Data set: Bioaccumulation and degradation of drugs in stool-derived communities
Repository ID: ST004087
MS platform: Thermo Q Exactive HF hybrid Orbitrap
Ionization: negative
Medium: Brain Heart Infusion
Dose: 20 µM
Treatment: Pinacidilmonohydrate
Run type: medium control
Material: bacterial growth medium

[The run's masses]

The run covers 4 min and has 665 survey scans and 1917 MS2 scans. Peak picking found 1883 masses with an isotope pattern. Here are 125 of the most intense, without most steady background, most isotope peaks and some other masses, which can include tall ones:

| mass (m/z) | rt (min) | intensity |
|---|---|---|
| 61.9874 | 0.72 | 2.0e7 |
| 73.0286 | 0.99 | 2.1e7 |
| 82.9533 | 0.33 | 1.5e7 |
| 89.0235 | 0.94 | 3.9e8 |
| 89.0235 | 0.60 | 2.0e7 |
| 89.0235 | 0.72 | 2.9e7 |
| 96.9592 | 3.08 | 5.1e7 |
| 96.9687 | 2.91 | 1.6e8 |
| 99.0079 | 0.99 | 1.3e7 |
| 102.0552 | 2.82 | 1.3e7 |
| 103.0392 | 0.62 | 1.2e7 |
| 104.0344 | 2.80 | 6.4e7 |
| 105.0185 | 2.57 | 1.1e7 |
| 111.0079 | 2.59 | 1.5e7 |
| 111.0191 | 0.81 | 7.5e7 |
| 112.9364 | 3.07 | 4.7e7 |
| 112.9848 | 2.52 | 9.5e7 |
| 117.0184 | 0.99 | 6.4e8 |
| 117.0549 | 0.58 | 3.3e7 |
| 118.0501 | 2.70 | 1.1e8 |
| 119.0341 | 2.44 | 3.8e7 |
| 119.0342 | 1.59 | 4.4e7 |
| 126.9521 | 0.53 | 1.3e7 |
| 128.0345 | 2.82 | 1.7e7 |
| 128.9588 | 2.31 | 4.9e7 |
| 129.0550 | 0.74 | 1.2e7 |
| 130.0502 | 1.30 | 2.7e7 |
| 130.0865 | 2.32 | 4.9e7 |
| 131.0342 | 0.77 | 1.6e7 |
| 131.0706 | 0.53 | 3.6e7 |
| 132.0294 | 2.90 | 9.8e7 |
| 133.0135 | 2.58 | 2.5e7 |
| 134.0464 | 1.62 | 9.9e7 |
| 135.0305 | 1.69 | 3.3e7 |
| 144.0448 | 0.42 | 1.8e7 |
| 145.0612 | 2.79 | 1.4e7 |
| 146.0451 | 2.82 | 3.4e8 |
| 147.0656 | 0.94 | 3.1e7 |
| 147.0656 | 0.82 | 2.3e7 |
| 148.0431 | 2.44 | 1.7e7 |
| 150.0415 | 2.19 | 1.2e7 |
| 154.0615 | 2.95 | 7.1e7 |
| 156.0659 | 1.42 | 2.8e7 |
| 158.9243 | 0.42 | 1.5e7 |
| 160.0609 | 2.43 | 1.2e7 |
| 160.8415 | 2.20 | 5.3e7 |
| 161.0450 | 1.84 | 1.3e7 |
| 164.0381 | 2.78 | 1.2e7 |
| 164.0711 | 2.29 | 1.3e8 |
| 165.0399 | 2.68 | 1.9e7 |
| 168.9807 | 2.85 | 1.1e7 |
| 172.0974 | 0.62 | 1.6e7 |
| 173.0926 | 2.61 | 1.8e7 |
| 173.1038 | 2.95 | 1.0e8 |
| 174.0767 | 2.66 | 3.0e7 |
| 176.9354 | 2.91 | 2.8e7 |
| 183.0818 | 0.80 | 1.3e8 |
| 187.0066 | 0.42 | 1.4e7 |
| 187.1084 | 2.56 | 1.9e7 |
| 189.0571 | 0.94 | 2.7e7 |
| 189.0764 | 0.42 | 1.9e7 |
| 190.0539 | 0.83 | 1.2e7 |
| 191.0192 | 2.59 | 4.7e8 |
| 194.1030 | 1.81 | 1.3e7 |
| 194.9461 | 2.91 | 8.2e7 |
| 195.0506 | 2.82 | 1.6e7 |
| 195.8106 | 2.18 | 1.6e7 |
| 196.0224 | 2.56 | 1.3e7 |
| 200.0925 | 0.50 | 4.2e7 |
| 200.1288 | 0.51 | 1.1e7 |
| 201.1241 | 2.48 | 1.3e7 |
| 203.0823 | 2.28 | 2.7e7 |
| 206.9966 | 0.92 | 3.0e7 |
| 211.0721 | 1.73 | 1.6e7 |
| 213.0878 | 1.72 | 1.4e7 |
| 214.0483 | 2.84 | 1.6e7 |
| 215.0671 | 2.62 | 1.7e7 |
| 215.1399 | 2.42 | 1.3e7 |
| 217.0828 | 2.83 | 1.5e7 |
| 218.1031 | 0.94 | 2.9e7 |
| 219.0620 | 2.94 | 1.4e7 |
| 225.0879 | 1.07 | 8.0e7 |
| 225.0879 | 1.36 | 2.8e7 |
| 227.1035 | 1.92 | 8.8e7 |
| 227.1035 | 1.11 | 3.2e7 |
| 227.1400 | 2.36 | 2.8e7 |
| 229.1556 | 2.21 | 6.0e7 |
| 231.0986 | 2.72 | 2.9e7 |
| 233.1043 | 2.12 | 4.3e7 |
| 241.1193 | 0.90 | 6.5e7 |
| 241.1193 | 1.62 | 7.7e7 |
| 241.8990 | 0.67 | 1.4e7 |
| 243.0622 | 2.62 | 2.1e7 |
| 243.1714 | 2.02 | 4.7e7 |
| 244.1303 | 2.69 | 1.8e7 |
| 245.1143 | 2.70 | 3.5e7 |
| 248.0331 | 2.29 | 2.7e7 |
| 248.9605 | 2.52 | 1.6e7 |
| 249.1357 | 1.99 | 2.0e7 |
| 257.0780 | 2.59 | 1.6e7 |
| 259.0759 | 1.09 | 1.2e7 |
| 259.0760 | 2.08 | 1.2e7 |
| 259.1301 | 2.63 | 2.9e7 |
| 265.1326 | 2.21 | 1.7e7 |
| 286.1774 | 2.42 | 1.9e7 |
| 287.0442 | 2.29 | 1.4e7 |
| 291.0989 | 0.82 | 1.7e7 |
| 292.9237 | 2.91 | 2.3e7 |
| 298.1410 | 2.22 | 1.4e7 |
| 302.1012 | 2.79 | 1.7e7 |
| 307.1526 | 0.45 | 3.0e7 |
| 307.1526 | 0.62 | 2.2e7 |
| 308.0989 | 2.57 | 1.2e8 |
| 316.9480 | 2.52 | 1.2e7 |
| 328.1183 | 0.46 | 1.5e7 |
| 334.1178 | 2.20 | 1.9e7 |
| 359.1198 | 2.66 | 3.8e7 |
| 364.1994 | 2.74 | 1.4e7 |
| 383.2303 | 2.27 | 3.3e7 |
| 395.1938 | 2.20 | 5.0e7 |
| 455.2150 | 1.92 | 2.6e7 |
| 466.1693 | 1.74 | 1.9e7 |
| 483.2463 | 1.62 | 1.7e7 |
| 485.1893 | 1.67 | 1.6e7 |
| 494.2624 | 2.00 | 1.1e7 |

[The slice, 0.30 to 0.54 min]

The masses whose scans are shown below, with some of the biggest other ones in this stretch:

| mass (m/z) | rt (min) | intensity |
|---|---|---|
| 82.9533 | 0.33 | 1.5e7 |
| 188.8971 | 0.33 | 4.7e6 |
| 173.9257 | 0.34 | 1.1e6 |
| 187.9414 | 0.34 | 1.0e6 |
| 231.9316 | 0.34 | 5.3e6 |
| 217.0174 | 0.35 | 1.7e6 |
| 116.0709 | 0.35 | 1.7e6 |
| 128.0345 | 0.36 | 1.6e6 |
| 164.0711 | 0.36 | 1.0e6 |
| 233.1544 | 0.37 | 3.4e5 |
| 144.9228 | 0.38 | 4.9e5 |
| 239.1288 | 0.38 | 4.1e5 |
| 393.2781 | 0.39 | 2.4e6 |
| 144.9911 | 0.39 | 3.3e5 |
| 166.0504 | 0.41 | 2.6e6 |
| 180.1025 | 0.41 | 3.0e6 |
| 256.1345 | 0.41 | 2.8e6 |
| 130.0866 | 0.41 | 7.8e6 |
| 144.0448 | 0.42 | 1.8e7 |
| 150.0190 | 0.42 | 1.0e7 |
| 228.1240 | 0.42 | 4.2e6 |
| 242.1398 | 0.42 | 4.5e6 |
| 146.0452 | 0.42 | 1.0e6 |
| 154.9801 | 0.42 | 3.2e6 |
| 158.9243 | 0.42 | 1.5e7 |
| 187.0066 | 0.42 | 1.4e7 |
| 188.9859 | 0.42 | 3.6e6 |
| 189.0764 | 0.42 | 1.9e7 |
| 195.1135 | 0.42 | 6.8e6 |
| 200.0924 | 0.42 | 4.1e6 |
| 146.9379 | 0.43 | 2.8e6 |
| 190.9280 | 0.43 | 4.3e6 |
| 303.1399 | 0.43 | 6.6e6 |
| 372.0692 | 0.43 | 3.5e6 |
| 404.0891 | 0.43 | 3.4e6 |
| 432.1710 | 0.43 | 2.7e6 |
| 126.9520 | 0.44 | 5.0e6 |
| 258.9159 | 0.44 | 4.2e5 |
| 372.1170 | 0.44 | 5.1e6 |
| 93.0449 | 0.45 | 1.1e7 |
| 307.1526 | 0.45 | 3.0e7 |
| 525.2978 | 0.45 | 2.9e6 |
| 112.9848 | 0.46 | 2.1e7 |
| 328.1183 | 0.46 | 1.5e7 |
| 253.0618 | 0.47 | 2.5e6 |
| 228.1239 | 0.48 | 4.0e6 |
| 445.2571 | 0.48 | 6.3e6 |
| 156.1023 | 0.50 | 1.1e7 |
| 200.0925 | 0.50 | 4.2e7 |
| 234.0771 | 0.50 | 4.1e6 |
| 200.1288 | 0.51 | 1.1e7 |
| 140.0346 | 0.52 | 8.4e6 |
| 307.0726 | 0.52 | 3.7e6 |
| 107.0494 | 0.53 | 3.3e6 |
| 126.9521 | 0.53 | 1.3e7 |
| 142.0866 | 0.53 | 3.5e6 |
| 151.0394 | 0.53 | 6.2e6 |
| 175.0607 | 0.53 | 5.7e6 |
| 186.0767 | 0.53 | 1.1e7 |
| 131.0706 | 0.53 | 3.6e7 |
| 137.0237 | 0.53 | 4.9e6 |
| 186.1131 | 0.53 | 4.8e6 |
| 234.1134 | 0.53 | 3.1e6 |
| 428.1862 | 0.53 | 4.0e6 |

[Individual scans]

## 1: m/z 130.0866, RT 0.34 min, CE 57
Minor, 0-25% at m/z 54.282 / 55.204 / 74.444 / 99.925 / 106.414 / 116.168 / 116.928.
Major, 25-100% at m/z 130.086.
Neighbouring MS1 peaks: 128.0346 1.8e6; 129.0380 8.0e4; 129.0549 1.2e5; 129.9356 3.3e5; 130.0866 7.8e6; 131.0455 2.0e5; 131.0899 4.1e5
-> Best ion formula, uncertain: C6H12NO2-. This scan alone may not settle the call.

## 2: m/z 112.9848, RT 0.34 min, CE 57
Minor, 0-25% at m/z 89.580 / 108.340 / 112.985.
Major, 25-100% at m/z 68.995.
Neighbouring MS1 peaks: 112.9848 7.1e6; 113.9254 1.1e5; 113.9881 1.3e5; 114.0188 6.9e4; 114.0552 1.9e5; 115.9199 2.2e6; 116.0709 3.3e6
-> [M-H]- of C2HF3O2, probably Trifluoroacetic acid, O=C(O)C(F)(F)F. This scan alone may not settle the call.
Peak assignments: m/z 112.985 precursor; m/z 68.995 CF3- loss of CO2
Possible structures for C2HF3O2 [M-H]- (probability): Trifluoroacetic acid, O=C(O)C(F)(F)F, p=0.78; none of these, p=0.22

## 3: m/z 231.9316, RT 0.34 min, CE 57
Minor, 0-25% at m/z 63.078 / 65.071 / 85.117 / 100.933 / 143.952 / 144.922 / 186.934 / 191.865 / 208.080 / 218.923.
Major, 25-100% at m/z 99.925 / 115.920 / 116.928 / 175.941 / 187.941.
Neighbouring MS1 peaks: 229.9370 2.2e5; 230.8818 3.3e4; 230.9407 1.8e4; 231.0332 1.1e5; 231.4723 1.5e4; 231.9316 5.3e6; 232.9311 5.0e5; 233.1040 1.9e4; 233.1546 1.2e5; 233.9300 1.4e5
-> Reads as inorganic or metal-containing ion.

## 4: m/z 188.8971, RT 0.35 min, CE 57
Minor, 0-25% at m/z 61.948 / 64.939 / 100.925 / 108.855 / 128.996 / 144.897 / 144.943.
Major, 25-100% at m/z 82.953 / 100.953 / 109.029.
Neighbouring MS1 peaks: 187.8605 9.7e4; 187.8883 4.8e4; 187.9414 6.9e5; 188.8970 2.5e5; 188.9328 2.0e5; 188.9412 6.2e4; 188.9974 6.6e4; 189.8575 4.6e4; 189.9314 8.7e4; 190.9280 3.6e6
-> Reads as inorganic or metal-containing ion. The spectrum may be mixed.

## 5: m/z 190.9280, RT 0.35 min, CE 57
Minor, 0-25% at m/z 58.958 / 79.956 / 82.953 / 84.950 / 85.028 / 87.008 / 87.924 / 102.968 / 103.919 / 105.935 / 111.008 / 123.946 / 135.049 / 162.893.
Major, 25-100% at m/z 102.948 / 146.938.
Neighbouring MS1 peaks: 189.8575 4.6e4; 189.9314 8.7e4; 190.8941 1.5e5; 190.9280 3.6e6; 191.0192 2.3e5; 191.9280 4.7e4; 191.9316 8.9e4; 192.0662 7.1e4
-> Reads as inorganic or metal-containing ion.

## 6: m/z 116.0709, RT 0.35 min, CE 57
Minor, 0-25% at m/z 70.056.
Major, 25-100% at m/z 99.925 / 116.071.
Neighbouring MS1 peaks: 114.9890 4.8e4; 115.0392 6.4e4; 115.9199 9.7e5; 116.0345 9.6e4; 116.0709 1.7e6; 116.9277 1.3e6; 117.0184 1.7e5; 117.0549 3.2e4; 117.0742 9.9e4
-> Composition C5H10NO2-; not identified further. This scan alone may not settle the call.

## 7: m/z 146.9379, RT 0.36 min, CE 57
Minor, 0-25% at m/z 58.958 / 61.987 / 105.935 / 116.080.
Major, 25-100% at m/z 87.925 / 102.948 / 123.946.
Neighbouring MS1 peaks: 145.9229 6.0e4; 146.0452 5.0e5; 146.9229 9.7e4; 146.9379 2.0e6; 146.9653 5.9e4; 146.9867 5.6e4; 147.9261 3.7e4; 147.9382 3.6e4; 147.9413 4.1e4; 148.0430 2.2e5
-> Reads as inorganic or metal-containing ion.

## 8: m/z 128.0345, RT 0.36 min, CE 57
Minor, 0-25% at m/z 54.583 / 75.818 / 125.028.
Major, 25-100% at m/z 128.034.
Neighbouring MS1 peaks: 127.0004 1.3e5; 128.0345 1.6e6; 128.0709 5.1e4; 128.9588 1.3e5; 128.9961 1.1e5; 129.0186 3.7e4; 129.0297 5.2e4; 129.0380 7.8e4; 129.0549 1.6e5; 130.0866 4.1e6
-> Composition C5H6NO3-; not identified further. This scan alone may not settle the call.

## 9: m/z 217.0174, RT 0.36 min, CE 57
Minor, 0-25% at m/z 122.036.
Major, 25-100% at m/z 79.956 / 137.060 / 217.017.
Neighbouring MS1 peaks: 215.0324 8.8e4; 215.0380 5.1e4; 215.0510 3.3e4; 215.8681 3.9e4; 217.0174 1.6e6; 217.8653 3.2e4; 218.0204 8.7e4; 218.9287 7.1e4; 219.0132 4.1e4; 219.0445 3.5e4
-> Ion C8H9O5S-, likely [M-H]- of C8H10O5S; structure open.
Peak assignments: m/z 217.017 precursor; m/z 137.060 C8H9O2- loss of SO3
Possible structures for C8H10O5S [M-H]- (probability): 2-methoxy-4-methylphenol sulfate, COc1cc(C)ccc1OS(=O)(=O)O, p=0.39; none of these, p=0.61

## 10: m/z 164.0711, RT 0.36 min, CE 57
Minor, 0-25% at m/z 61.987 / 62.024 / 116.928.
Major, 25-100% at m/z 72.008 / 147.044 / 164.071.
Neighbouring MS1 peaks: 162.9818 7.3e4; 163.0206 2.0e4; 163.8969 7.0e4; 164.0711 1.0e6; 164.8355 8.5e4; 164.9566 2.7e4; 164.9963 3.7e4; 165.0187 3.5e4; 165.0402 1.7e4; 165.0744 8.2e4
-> Composition C9H10NO2-; not identified further.
Peak assignments: m/z 164.071 precursor; m/z 147.044 C9H7O2- loss of NH3; m/z 72.008 C2H2NO2- loss of C7H8; m/z 62.024 CH4NO2- loss of C8H6

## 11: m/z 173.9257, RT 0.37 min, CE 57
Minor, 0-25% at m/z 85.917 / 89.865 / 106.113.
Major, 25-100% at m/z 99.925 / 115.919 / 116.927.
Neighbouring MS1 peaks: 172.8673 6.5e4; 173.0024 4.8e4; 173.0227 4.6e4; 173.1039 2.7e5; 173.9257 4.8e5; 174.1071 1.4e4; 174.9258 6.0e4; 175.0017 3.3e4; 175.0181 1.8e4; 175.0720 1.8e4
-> Reads as metal adduct ion.

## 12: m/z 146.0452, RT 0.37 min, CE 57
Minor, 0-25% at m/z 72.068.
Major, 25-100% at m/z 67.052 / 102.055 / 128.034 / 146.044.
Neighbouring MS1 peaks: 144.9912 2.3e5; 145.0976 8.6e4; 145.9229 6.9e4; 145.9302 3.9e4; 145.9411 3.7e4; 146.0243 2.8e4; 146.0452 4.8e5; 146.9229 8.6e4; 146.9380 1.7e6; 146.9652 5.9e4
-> Tentatively glutamic acid, NC(CCC(=O)O)C(=O)O (C5H9NO4, [M-H]-).
Peak assignments: m/z 146.044 precursor; m/z 128.034 C5H6NO3- loss of H2O; m/z 102.055 C4H8NO2- loss of CO2
Possible structures for C5H9NO4 [M-H]- (probability): glutamic acid, NC(CCC(=O)O)C(=O)O, p=0.60; 2-amino-5,5-dihydroxypent-4-enoic acid, NC(CC=C(O)O)C(=O)O, p=0.04; threo-beta-Methylaspartic acid, CC(C(=O)O)C(N)C(=O)O, p=0.04; none of these, p=0.32

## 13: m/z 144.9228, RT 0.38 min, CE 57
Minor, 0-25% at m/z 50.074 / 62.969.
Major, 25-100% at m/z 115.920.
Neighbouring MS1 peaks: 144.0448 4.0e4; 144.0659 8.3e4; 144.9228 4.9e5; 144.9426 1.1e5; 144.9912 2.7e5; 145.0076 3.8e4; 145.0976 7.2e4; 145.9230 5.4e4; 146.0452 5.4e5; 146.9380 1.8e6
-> Reads as inorganic or metal-containing ion. This scan alone may not settle the call. The spectrum may be mixed.

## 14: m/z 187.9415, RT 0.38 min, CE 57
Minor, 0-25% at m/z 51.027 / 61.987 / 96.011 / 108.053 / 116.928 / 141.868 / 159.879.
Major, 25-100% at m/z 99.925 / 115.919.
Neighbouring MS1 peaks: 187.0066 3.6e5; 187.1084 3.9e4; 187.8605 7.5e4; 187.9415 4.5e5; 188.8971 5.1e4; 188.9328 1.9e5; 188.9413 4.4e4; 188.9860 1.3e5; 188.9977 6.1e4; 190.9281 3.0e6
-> Reads as inorganic or metal-containing ion.

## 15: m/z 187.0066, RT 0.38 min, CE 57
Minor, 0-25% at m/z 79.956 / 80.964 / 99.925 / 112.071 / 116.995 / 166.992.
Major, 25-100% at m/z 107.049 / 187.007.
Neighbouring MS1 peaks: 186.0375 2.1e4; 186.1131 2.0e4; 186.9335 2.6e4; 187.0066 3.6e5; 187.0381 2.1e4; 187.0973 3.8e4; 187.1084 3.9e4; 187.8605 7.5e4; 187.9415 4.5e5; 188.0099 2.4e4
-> [M-H]- of C7H8O4S, probably p-Cresol sulfate, Cc1ccc(OS(=O)(=O)O)cc1.
Peak assignments: m/z 187.007 precursor; m/z 107.049 C7H7O- (*Oc1ccc(C)cc1)
Possible structures for C7H8O4S [M-H]- (probability): p-Cresol sulfate, Cc1ccc(OS(=O)(=O)O)cc1, p=0.73; o-cresol sulfate, Cc1ccccc1OS(=O)(=O)O, p=0.05; none of these, p=0.22

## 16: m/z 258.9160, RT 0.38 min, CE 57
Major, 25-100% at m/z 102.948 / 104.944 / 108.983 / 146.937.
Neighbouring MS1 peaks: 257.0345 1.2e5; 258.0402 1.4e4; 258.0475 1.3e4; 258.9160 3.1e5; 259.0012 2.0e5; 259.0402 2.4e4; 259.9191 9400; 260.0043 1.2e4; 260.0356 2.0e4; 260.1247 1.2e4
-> Reads as inorganic or metal-containing ion.

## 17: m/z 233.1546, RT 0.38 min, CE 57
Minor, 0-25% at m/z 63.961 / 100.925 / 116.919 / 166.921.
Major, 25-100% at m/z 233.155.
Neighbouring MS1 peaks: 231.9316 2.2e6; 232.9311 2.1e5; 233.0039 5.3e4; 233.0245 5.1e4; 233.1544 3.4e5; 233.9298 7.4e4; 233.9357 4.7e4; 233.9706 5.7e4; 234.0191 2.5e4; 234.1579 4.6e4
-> Best ion formula, uncertain: C15H21O2-. The spectrum may be mixed.

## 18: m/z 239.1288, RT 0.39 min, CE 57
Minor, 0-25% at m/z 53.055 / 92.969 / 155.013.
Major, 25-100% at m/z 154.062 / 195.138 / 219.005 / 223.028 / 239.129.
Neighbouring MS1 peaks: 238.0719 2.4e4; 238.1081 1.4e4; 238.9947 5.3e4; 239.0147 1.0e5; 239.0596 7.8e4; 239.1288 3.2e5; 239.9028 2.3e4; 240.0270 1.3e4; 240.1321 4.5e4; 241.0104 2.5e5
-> Best ion formula, uncertain: C13H19O4-.

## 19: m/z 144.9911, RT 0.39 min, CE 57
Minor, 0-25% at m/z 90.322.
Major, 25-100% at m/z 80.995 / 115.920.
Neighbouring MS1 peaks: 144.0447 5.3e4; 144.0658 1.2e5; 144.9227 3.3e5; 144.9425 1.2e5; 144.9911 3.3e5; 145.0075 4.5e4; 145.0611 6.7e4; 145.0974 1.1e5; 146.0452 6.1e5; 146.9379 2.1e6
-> Best ion formula, uncertain: C3HF4O2-. Some main peaks are unassigned, so the spectrum may be mixed. The spectrum may be mixed.

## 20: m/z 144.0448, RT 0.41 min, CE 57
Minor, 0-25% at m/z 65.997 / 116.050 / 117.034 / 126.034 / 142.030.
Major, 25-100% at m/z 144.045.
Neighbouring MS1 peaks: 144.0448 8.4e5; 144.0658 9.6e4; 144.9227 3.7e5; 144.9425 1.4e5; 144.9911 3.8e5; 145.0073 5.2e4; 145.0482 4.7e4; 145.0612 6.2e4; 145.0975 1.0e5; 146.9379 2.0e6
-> Ion C9H6NO-, likely [M-H]- of C9H7NO; structure open.
Peak assignments: m/z 144.045 precursor; m/z 117.034 C8H5O- loss of HCN; m/z 116.050 C8H6N- loss of CO; m/z 65.997 C3NO- loss of C6H6

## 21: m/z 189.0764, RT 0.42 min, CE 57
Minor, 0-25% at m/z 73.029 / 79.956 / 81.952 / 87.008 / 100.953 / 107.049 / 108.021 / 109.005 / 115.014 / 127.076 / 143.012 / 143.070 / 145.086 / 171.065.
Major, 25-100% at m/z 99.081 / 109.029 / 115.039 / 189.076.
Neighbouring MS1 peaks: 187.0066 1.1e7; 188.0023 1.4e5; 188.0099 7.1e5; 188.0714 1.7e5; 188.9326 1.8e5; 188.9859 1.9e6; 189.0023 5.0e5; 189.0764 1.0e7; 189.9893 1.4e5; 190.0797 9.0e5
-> Composition C8H13O5-; not identified further.
Peak assignments: m/z 189.076 precursor; m/z 127.076 C7H11O2- loss of CH2O3; m/z 115.039 C5H7O3- loss of C3H6O2; m/z 109.029 C6H5O2-; m/z 107.049 C7H7O-; m/z 99.081 C6H11O- loss of C2H2O4; m/z 87.008 C3H3O3- loss of C5H10O2; m/z 73.029 C3H5O2- loss of C5H8O3

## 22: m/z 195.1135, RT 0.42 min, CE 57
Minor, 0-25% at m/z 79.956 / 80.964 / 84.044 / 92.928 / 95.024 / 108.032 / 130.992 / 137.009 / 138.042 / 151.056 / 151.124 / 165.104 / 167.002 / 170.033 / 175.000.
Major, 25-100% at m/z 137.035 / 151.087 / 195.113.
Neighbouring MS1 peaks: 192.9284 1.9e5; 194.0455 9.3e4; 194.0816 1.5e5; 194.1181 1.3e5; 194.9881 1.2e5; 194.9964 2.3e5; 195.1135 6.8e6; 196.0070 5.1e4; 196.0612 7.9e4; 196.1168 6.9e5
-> Ion C10H15N2O2-, likely [M-H]- of C10H16N2O2; structure open.
Peak assignments: m/z 195.113 precursor; m/z 151.087 C8H11N2O- loss of C2H4O; m/z 137.035 C6H5N2O2- loss of C4H10; m/z 95.024 C4H3N2O- loss of C6H12O
Possible structures for C10H16N2O2 [M-H]- (probability): CC(C)Cc1ncc(C(C)O)[nH]c1=O (in silico), p=0.13; CCC(C)c1ncc(C(C)O)[nH]c1=O (in silico), p=0.05; CC(C)Cc1cnc(C(C)O)c(=O)[nH]1 (in silico), p=0.04; none of these, p=0.78

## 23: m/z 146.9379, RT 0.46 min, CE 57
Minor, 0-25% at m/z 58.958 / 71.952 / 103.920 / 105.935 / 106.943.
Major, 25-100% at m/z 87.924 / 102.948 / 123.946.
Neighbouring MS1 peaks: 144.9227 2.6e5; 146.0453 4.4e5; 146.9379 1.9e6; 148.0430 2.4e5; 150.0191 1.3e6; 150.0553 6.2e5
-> Reads as inorganic or metal-containing ion.

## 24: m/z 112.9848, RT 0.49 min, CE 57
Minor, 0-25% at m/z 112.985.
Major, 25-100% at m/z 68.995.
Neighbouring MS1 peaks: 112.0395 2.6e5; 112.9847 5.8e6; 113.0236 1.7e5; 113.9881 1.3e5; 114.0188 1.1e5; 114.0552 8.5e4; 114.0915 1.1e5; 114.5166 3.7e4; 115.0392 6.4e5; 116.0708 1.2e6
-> [M-H]- of C2HF3O2, probably Trifluoroacetic acid, O=C(O)C(F)(F)F. This scan alone may not settle the call.
Peak assignments: m/z 112.985 precursor; m/z 68.995 CF3- loss of CO2
Possible structures for C2HF3O2 [M-H]- (probability): Trifluoroacetic acid, O=C(O)C(F)(F)F, p=0.77; none of these, p=0.23

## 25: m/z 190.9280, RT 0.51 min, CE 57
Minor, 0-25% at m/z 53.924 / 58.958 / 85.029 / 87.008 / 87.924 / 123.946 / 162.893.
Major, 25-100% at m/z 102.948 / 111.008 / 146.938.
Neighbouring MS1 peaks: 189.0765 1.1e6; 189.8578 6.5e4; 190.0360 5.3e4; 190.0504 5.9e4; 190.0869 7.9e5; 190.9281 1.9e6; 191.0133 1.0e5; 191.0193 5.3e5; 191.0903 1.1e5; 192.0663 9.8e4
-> Reads as inorganic or metal-containing ion.

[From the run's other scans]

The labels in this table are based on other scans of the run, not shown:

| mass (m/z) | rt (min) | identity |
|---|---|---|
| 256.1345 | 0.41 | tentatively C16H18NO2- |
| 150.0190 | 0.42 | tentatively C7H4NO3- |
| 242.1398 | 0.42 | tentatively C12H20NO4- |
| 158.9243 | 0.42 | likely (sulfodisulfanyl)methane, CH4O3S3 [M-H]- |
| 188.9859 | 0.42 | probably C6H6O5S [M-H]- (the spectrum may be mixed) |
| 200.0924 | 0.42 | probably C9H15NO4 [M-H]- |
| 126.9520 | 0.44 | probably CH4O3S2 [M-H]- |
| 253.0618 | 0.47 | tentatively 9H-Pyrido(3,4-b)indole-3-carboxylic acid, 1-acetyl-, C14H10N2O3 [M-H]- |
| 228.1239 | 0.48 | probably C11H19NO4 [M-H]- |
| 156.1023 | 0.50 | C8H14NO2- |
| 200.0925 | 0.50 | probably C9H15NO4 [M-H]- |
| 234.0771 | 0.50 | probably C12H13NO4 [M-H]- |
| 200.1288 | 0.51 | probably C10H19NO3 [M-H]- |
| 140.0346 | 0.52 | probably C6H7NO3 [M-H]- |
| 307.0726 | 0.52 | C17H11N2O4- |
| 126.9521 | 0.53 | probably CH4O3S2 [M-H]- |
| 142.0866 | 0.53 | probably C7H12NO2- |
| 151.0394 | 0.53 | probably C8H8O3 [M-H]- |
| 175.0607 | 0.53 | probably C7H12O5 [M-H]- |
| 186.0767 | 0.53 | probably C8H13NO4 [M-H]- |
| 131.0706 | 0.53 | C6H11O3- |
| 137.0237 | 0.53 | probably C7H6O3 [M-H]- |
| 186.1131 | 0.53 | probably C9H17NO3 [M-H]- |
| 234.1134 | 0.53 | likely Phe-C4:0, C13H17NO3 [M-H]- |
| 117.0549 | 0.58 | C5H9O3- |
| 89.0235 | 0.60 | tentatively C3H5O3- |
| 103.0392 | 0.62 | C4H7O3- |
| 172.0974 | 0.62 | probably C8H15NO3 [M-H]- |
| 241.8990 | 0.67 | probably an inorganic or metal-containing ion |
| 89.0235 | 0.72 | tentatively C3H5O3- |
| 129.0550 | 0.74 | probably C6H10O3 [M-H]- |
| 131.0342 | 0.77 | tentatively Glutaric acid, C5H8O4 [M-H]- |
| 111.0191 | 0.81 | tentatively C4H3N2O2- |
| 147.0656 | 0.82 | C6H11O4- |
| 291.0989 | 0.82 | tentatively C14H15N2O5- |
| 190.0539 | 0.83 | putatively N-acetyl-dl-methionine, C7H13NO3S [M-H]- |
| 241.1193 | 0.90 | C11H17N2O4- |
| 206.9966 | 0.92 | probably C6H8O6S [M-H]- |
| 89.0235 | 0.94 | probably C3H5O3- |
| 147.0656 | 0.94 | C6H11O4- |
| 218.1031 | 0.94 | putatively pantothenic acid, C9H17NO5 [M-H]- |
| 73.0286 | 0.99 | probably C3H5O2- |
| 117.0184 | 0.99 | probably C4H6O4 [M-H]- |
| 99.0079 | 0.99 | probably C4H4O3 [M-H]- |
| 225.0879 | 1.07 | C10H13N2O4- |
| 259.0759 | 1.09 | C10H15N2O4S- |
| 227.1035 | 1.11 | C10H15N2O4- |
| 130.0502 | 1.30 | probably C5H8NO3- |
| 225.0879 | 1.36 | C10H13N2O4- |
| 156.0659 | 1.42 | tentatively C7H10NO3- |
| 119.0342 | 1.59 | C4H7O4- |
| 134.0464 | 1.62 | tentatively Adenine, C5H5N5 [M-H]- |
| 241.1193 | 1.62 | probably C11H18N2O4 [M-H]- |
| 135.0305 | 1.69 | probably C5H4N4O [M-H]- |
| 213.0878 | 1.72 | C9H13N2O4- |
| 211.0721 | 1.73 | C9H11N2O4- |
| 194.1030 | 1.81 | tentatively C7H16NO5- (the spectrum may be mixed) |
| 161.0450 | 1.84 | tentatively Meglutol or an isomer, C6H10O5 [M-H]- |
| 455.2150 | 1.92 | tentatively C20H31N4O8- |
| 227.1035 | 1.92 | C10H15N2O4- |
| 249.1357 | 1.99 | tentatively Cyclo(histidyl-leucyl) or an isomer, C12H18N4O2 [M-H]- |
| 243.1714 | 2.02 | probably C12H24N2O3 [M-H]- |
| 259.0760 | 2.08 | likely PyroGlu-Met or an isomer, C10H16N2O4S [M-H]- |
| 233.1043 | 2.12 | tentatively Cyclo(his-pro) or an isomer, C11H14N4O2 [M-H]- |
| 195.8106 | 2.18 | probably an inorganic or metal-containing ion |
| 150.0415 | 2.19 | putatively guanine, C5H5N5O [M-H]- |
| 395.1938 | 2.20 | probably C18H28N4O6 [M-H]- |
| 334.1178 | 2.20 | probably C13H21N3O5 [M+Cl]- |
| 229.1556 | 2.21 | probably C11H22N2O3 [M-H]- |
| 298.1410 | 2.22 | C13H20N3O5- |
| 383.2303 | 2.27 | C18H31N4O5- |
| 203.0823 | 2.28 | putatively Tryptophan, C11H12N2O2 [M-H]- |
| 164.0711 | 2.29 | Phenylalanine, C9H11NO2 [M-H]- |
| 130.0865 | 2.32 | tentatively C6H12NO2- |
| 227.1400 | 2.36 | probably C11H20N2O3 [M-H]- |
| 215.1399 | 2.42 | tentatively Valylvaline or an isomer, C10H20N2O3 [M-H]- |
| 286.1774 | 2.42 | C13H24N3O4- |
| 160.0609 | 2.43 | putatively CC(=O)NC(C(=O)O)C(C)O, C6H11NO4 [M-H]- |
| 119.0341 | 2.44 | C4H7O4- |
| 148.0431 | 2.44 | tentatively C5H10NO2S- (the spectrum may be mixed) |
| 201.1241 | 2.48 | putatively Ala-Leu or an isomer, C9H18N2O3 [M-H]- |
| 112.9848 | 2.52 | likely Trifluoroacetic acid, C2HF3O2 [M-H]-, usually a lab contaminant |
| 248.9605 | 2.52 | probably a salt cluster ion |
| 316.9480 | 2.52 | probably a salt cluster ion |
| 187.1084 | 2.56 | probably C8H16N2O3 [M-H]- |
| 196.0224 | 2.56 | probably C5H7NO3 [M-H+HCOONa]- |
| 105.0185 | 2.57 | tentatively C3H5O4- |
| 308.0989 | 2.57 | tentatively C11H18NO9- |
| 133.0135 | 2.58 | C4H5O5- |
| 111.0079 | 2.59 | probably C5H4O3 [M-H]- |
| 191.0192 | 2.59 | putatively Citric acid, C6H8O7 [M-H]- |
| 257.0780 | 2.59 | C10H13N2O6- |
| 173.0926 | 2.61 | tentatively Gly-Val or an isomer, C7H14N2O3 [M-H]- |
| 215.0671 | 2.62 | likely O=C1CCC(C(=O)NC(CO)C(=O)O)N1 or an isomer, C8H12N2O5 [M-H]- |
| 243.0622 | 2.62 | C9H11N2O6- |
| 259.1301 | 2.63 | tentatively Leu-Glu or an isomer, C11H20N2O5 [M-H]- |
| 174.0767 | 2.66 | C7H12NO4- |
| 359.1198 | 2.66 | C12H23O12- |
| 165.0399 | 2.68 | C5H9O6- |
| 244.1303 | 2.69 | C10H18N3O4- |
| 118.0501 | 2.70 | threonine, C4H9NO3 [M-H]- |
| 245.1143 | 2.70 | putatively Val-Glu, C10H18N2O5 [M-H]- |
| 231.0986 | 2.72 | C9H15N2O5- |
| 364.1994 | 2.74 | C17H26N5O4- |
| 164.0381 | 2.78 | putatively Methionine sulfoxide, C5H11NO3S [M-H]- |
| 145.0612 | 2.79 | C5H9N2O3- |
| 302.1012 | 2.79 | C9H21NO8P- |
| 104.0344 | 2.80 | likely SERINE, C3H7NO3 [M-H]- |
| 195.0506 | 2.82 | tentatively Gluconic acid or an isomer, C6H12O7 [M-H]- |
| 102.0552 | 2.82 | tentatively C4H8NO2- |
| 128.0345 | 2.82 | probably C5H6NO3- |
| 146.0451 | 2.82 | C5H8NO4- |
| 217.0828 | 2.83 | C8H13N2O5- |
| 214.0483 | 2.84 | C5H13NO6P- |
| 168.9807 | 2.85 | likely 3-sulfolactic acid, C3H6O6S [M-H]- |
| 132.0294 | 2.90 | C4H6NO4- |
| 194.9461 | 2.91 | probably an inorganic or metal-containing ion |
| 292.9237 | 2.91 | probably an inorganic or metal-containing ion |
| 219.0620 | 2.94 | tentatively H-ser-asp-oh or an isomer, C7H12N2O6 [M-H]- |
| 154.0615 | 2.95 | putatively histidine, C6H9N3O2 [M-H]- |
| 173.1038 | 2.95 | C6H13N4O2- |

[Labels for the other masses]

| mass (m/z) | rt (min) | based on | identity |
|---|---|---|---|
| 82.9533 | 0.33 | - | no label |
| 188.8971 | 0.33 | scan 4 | probably an inorganic or metal-containing ion |
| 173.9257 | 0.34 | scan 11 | probably a metal adduct ion |
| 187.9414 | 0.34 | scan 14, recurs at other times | probably an inorganic or metal-containing ion (perhaps background, or a peak's tail) |
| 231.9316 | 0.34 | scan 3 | probably an inorganic or metal-containing ion |
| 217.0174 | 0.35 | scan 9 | probably C8H10O5S [M-H]- |
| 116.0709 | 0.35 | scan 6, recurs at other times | probably C5H10NO2- (perhaps background, or a peak's tail) |
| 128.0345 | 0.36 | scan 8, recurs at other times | probably C5H6NO3- (perhaps background, or a peak's tail) |
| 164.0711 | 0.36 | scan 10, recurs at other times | C9H10NO2- (perhaps background, or a peak's tail) |
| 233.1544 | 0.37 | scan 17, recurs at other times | tentatively C15H21O2- (the spectrum may be mixed) (perhaps background, or a peak's tail) |
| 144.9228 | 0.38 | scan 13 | probably an inorganic or metal-containing ion |
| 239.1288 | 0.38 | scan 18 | tentatively C13H19O4- |
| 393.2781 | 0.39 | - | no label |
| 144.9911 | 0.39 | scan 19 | tentatively C3HF4O2- (the spectrum may be mixed) |
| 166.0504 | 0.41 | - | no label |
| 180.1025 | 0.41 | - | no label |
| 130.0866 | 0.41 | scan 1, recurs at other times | tentatively C6H12NO2- (perhaps background, or a peak's tail) |
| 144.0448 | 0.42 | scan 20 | probably C9H7NO [M-H]- |
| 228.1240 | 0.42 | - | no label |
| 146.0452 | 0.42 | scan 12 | tentatively glutamic acid, C5H9NO4 [M-H]- |
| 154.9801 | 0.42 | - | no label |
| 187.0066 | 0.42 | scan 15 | likely p-Cresol sulfate, C7H8O4S [M-H]- |
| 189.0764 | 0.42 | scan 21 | C8H13O5- |
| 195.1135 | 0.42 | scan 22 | probably C10H16N2O2 [M-H]- |
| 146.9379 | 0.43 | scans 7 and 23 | probably an inorganic or metal-containing ion |
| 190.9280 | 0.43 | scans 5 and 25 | probably an inorganic or metal-containing ion |
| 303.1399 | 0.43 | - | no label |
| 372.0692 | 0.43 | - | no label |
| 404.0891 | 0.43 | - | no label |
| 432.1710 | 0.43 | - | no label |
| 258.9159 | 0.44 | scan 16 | probably an inorganic or metal-containing ion |
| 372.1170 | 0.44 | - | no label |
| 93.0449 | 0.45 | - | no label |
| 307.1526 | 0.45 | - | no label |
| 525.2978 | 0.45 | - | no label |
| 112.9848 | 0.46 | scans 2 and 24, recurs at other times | likely Trifluoroacetic acid, C2HF3O2 [M-H]-, usually a lab contaminant (perhaps background, or a peak's tail) |
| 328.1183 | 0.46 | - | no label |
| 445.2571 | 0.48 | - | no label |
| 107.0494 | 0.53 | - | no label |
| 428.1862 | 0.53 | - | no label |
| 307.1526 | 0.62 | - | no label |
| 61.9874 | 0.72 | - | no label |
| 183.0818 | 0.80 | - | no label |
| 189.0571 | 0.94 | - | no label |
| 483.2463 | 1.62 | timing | probably [2M-H]- of the molecule that gives 241.1193 (C11H18N2O4) |
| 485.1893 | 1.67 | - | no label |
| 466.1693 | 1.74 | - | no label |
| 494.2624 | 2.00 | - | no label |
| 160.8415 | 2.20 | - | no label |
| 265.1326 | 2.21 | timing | probably [M+Cl]- of the molecule that gives 229.1556 (C11H22N2O3) |
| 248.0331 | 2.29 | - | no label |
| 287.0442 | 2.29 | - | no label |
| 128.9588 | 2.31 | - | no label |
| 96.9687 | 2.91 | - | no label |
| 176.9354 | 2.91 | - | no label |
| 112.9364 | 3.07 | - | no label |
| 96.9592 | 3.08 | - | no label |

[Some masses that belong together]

- At 1.62 min, 2 masses probably come from one molecule, C11H18N2O4: 241.1193 [M-H]- and 483.2463 [2M-H]-.
- At 2.21 min, 2 masses probably come from one molecule, C11H22N2O3: 229.1556 [M-H]- and 265.1326 [M+Cl]-.